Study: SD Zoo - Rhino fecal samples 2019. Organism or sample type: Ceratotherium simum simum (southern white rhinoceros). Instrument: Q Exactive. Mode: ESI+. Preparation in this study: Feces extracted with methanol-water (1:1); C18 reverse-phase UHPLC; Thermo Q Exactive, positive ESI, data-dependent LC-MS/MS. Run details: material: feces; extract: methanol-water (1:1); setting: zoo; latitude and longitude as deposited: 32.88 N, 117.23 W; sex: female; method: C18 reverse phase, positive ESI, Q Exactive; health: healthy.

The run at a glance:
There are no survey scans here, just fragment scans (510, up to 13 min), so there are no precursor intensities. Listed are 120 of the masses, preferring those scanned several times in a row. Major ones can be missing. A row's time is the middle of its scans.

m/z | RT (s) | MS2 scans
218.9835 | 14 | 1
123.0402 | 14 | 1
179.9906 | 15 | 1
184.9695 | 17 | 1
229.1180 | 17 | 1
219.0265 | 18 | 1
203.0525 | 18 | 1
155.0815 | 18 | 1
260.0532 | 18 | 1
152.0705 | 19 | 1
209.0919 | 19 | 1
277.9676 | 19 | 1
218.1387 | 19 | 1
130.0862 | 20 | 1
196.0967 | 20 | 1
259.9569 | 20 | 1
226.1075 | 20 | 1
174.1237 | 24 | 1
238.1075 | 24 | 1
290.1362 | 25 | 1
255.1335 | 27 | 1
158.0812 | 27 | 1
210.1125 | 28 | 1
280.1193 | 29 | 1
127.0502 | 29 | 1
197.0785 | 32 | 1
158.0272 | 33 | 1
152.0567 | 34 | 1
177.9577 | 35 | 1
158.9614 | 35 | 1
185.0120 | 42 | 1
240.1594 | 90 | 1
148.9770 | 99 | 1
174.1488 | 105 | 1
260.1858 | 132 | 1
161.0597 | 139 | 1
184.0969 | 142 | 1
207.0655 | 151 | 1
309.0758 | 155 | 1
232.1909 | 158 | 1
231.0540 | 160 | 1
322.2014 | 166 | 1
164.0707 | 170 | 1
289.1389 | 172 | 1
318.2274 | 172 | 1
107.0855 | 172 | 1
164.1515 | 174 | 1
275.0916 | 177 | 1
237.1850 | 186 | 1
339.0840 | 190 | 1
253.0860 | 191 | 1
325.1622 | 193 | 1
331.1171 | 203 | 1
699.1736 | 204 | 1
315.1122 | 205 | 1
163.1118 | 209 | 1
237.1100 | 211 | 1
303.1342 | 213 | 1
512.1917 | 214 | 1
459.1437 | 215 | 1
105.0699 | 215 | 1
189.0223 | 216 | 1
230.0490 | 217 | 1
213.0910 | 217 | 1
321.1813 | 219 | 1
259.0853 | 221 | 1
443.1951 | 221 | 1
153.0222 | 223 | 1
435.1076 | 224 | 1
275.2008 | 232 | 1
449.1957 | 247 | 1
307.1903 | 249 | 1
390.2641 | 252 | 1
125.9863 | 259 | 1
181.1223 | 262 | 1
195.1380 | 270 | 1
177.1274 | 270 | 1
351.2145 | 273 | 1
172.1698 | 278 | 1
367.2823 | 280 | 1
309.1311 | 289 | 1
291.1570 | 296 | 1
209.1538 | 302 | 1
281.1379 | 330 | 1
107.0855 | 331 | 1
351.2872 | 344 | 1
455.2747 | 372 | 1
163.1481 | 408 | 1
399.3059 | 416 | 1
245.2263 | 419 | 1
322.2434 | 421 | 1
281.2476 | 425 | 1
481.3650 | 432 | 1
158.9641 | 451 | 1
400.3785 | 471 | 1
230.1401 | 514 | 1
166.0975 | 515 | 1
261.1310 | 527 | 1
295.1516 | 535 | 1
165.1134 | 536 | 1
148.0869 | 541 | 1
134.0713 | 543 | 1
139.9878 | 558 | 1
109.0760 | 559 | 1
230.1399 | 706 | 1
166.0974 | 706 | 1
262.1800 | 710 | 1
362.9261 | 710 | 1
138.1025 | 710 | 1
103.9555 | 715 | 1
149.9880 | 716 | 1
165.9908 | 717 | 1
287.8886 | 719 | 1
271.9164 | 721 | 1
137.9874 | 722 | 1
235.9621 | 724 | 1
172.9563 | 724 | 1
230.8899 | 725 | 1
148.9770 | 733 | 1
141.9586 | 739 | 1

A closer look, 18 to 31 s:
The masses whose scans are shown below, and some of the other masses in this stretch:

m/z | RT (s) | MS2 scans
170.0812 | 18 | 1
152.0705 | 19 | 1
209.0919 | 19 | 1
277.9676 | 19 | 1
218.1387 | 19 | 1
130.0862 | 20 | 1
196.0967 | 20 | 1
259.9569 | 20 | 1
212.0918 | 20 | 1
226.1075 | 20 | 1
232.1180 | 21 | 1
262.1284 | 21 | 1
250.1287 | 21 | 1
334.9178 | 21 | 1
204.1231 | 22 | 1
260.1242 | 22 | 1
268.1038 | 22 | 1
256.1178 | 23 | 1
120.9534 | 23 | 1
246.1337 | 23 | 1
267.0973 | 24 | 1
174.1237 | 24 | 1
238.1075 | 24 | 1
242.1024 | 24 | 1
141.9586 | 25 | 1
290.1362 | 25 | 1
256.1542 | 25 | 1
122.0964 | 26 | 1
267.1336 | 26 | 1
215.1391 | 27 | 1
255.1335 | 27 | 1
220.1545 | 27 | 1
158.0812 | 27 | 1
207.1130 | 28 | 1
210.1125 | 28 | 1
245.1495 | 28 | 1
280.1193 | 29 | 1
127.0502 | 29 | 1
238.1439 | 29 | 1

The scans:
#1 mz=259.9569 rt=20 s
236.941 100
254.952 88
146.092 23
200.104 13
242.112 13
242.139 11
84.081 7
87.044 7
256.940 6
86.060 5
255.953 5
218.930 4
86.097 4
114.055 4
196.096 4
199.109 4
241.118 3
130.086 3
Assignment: No confident match or formula.

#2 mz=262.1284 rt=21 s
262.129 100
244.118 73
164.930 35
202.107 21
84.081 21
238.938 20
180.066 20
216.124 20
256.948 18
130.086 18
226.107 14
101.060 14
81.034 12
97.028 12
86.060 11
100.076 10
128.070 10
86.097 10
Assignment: Ion C11H20NO6+, likely [M+H]+ of C11H19NO6; structure open.
Fragment ions: 81.034 C5H5O+ loss of C6H15NO5 | 84.081 C5H10N+ loss of C6H10O6 | 86.060 C4H8NO+ loss of C7H12O5 | 86.097 C5H12N+ loss of C6H8O6 | 97.028 C5H5O2+ loss of C6H15NO4 | 100.076 C5H10NO+ loss of C6H10O5 | 101.060 C5H9O2+ loss of C6H11NO4 | 128.070 C6H10NO2+ loss of C5H10O4 | 130.086 C6H12NO2+ loss of C5H8O4 | 180.066 C9H10NO3+ | 202.107 C9H16NO4+ loss of C2H4O2 | 216.124 C10H18NO4+ loss of CH2O2 | 226.107 C11H16NO4+ loss of 2 H2O | 244.118 C11H18NO5+ loss of H2O | 262.129 C11H20NO6+ (precursor)

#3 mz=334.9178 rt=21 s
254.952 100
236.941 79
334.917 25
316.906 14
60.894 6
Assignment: Reads as inorganic or metal-containing ion.

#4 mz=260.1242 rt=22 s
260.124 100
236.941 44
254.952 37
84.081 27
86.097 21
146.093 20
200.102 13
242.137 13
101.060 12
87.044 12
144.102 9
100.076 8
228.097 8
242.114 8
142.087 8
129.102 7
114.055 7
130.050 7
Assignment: Ion C10H18N3O5+, likely [M+H]+ of C10H17N3O5; structure open. Class: Carboxylic acids and derivatives.
Fragment ions: 84.081 C5H10N+ loss of C5H8N2O5 | 86.097 C5H12N+ loss of C5H6N2O5 | 87.044 C4H7O2+ loss of C6H11N3O3 | 100.076 C5H10NO+ loss of C5H8N2O4 | 101.060 C5H9O2+ loss of C5H9N3O3 | 114.055 C5H8NO2+ loss of C5H10N2O3 | 129.102 C6H13N2O+ loss of C4H5NO4 | 130.050 C5H8NO3+ loss of C5H10N2O2 | 142.087 C7H12NO2+ loss of C3H6N2O3 | 144.102 C7H14NO2+ loss of C3H4N2O3 | 146.093 C5H12N3O2+ loss of C5H6O3 | 200.102 C8H14N3O3+ loss of C2H4O2 | 228.097 C9H14N3O4+ loss of CH4O | 242.114 C10H16N3O4+ loss of H2O | 260.124 C10H18N3O5+ (precursor)

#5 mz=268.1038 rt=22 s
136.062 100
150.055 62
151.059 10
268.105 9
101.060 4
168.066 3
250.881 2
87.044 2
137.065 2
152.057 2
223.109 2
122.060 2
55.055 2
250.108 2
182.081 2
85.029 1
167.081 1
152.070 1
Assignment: Likely Adenosine, Nc1ncnc2c1ncn2C1OC(CO)C(O)C1O (C10H13N5O4, [M+H]+).
Fragment ions: 136.062 C5H6N5+ protonated adenine | 150.055 C8H8NO2+ loss of C2H6N4O2 | 268.105 C10H14N5O4+ (precursor)
Chance of each structure for C10H13N5O4 [M+H]+: Adenosine, Nc1ncnc2c1ncn2C1OC(CO)C(O)C1O, p=0.76 | something else, p=0.24

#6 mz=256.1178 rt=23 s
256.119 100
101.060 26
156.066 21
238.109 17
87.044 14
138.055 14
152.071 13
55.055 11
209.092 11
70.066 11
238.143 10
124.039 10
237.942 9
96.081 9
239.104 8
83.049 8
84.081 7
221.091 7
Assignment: Ion C12H18NO5+, likely [M+H]+ of C12H17NO5; structure open.
Fragment ions: 55.055 C4H7+ | 70.066 C4H8N+ loss of C8H10O5 | 83.049 C5H7O+ loss of C7H11NO4 | 84.081 C5H10N+ loss of C7H8O5 | 87.044 C4H7O2+ loss of C8H11NO3 | 96.081 C6H10N+ loss of C6H8O5 | 101.060 C5H9O2+ loss of C7H9NO3 | 124.039 C6H6NO2+ loss of C6H12O3 | 138.055 C7H8NO2+ loss of C5H10O3 | 152.071 C8H10NO2+ loss of C4H8O3 | 156.066 C7H10NO3+ loss of C5H8O2 | 256.119 C12H18NO5+ (precursor)

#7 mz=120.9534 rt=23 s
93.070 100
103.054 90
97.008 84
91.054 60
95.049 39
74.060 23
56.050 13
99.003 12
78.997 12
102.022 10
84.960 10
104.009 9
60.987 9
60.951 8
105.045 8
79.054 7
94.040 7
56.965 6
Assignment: Unassigned.

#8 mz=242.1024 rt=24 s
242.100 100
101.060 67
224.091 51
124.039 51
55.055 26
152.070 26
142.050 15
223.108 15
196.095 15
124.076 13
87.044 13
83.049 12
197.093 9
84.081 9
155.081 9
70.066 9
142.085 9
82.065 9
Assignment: Neutral losses: H2O to 224.091. Formula candidates: C11H16NO5+, score 0.90. The first would be C11H15NO5 as [M+H]+. If C11H16NO5+: peaks explained: 224.091 C11H14NO4+, 152.070 C8H10NO2+, 142.085 C7H12NO2+, 142.050 C6H8NO3+, 124.076 C7H10NO+, 124.039 C6H6NO2+, 101.060 C5H9O2+, 87.044 C4H7O2+, 84.081 C5H10N+, 83.049 C5H7O+, 82.065 C5H8N+, 70.066 C4H8N+, 55.055 C4H7+.

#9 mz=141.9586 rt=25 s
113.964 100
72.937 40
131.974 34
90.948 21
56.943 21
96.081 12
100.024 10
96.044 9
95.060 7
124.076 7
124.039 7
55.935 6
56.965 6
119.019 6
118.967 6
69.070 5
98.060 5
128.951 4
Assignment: Probably not a sample metabolite as such: iron adduct ion, FeC3H4NO2+.

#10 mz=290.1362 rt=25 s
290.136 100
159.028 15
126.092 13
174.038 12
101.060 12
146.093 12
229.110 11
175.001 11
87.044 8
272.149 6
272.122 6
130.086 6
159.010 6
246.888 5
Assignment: Best ion formula, uncertain: C14H21NNaO4+. Another ion of the same compound would help confirm this.

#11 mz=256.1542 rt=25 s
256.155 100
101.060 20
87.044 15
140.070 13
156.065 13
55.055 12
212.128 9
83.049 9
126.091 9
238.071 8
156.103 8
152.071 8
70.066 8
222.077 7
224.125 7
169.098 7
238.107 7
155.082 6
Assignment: Best ion formula, uncertain: C13H22NO4+. This scan alone may not settle the call.
Fragment ions: 55.055 C4H7+ | 70.066 C4H8N+ loss of C9H14O4 | 83.049 C5H7O+ loss of C8H15NO3 | 87.044 C4H7O2+ loss of C9H15NO2 | 101.060 C5H9O2+ loss of C8H13NO2 | 126.091 C7H12NO+ loss of C6H10O3 | 152.071 C8H10NO2+ loss of C5H12O2 | 156.065 C7H10NO3+ loss of C6H12O | 156.103 C8H14NO2+ loss of C5H8O2 | 212.128 C11H18NO3+ loss of C2H4O | 256.155 C13H22NO4+ (precursor)
Chance of each structure for C13H21NO4 [M+H]+: CCCC(=NOCC)C1=C(O)CC(C)(C)OC1=O, p=0.09 | CC=C(C)C(=O)OCC1CC[N+]2([O-])CCC(O)C12, p=0.06 | CC=C(C)C(=O)OC1C(O)C2CC(O)CC1N2C, p=0.06 | something else, p=0.79

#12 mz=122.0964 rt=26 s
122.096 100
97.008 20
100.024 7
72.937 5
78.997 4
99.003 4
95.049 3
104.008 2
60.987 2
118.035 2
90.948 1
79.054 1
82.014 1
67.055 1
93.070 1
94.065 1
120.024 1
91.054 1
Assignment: Composition C8H12N+; not identified further. This scan alone may not settle the call.

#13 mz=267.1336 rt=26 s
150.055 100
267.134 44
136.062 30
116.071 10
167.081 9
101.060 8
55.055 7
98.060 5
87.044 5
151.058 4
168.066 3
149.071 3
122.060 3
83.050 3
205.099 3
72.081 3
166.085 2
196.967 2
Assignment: Best ion formula, uncertain: C13H19N2O4+. Another ion of the same compound would help confirm this.
Fragment ions: 55.055 C4H7+ | 87.044 C4H7O2+ loss of C9H12N2O2 | 98.060 C5H8NO+ loss of C8H11NO3 | 101.060 C5H9O2+ loss of C8H10N2O2 | 116.071 C5H10NO2+ loss of C8H9NO2 | 150.055 C8H8NO2+ loss of C5H11NO2 | 167.081 C8H11N2O2+ loss of C5H8O2 | 267.134 C13H19N2O4+ (precursor)

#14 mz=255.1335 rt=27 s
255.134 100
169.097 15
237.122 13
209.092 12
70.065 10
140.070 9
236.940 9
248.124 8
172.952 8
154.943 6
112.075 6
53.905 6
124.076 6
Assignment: Composition C12H19N2O4+; not identified further. This scan alone may not settle the call.
Fragment ions: 70.065 C4H8N+ loss of C8H11NO4 | 112.075 C6H10NO+ loss of C6H9NO3 | 124.076 C7H10NO+ loss of C5H9NO3 | 140.070 C7H10NO2+ loss of C5H9NO2 | 169.097 C8H13N2O2+ loss of C4H6O2 | 209.092 C10H13N2O3+ loss of C2H6O | 255.134 C12H19N2O4+ (precursor)

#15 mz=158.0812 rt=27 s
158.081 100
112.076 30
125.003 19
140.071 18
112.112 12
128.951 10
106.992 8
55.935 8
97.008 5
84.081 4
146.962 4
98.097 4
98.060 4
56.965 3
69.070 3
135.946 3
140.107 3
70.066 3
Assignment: Ion C7H12NO3+, likely [M+H]+ of C7H11NO3; structure open.

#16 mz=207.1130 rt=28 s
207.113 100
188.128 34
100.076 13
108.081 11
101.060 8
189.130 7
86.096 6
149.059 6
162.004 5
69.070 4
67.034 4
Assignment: Composition C11H15N2O2+; not identified further. This scan alone may not settle the call.

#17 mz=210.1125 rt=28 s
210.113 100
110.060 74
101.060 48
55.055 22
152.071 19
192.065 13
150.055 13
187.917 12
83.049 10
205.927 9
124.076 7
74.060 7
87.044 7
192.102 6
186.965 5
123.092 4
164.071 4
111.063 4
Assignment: Ion C11H16NO3+, likely [M+H]+ of C11H15NO3; structure open.
Fragment ions: 55.055 C4H7+ loss of C7H9NO3 | 74.060 C3H8NO+ loss of C8H8O2 | 83.049 C5H7O+ loss of C6H9NO2 | 87.044 C4H7O2+ loss of C7H9NO | 101.060 C5H9O2+ loss of C6H7NO | 110.060 C6H8NO+ loss of C5H8O2 | 124.076 C7H10NO+ loss of C4H6O2 | 150.055 C8H8NO2+ loss of C3H8O | 152.071 C8H10NO2+ loss of C3H6O | 164.071 C9H10NO2+ loss of C2H6O | 192.102 C11H14NO2+ loss of H2O | 210.113 C11H16NO3+ (precursor)

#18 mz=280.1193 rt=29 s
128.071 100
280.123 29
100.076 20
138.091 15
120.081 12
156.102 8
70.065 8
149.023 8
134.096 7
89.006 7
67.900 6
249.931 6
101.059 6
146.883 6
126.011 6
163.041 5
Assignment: Small ions: 156.102 C8H14NO2+, 149.023 C8H5O3+, 138.091 C8H12NO+, 134.096 C9H12N+, 128.071 C6H10NO2+, 120.081 C8H10N+, 101.059 C5H9O2+, 100.076 C5H10NO+, 70.065 C4H8N+.

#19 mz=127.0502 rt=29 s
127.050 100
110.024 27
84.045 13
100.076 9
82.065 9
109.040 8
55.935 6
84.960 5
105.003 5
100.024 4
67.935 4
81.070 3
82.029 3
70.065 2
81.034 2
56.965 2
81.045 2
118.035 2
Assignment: Likely Thymine, Cc1cnc(O)nc1O (C5H6N2O2, [M+H]+). Class: Diazines.
Fragment ions: 81.045 C4H5N2+ loss of CH2O2 | 82.029 C4H4NO+ loss of CH3NO | 84.045 C4H6NO+ loss of HNCO | 109.040 C5H5N2O+ loss of H2O | 110.024 C5H4NO2+ loss of NH3 | 127.050 C5H7N2O2+ (precursor)
Chance of each structure for C5H6N2O2 [M+H]+: Thymine, Cc1cnc(O)nc1O, p=0.84 | something else, p=0.16

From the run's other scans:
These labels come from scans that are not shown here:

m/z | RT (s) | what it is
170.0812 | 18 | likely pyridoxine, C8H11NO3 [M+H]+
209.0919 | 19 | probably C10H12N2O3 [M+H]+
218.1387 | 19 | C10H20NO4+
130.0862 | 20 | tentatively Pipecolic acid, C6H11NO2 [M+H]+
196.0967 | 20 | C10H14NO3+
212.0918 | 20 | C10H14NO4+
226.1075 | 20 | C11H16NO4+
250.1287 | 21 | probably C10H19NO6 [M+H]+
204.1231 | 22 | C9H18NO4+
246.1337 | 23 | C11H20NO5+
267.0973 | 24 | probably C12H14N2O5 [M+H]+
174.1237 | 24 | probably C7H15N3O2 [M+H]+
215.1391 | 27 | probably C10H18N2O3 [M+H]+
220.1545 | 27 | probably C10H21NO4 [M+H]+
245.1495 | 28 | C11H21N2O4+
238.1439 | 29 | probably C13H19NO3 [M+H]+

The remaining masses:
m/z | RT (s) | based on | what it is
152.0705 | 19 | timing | probably [M+H-H2O]+ of the molecule that gives 170.0812 (likely pyridoxine)
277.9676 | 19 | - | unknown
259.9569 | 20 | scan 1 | unknown
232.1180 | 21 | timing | probably [M+H-H2O]+ of the molecule that gives 250.1287 (C10H19NO6)
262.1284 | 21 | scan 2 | probably C11H19NO6 [M+H]+
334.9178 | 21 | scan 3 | probably an inorganic or metal-containing ion
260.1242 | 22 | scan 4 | probably C10H17N3O5 [M+H]+
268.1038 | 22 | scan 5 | likely Adenosine, C10H13N5O4 [M+H]+
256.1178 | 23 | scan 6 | probably C12H17NO5 [M+H]+
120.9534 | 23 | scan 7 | unknown
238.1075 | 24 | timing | probably [M+H-H2O]+ of the molecule that gives 256.1178 (C12H17NO5)
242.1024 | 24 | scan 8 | unknown
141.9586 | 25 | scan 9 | probably an iron adduct ion
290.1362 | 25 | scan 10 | tentatively C14H21NNaO4+
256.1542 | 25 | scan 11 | tentatively C13H22NO4+
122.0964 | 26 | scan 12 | probably C8H12N+
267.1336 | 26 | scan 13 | tentatively C13H19N2O4+
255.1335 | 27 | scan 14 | probably C12H19N2O4+
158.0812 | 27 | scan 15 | probably C7H11NO3 [M+H]+
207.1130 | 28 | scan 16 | probably C11H15N2O2+
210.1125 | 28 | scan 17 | probably C11H15NO3 [M+H]+
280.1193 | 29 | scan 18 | unknown
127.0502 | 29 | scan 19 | likely Thymine, C5H6N2O2 [M+H]+

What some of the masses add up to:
- At 18 s, 2 masses probably come from one molecule, likely pyridoxine (C8H11NO3): 170.0812 [M+H]+ and 152.0705 [M+H-H2O]+.
- At 21 s, 2 masses probably come from one molecule, C10H19NO6: 250.1287 [M+H]+ and 232.1180 [M+H-H2O]+.
- At 23 s, 2 masses probably come from one molecule, C12H17NO5: 256.1178 [M+H]+ and 238.1075 [M+H-H2O]+.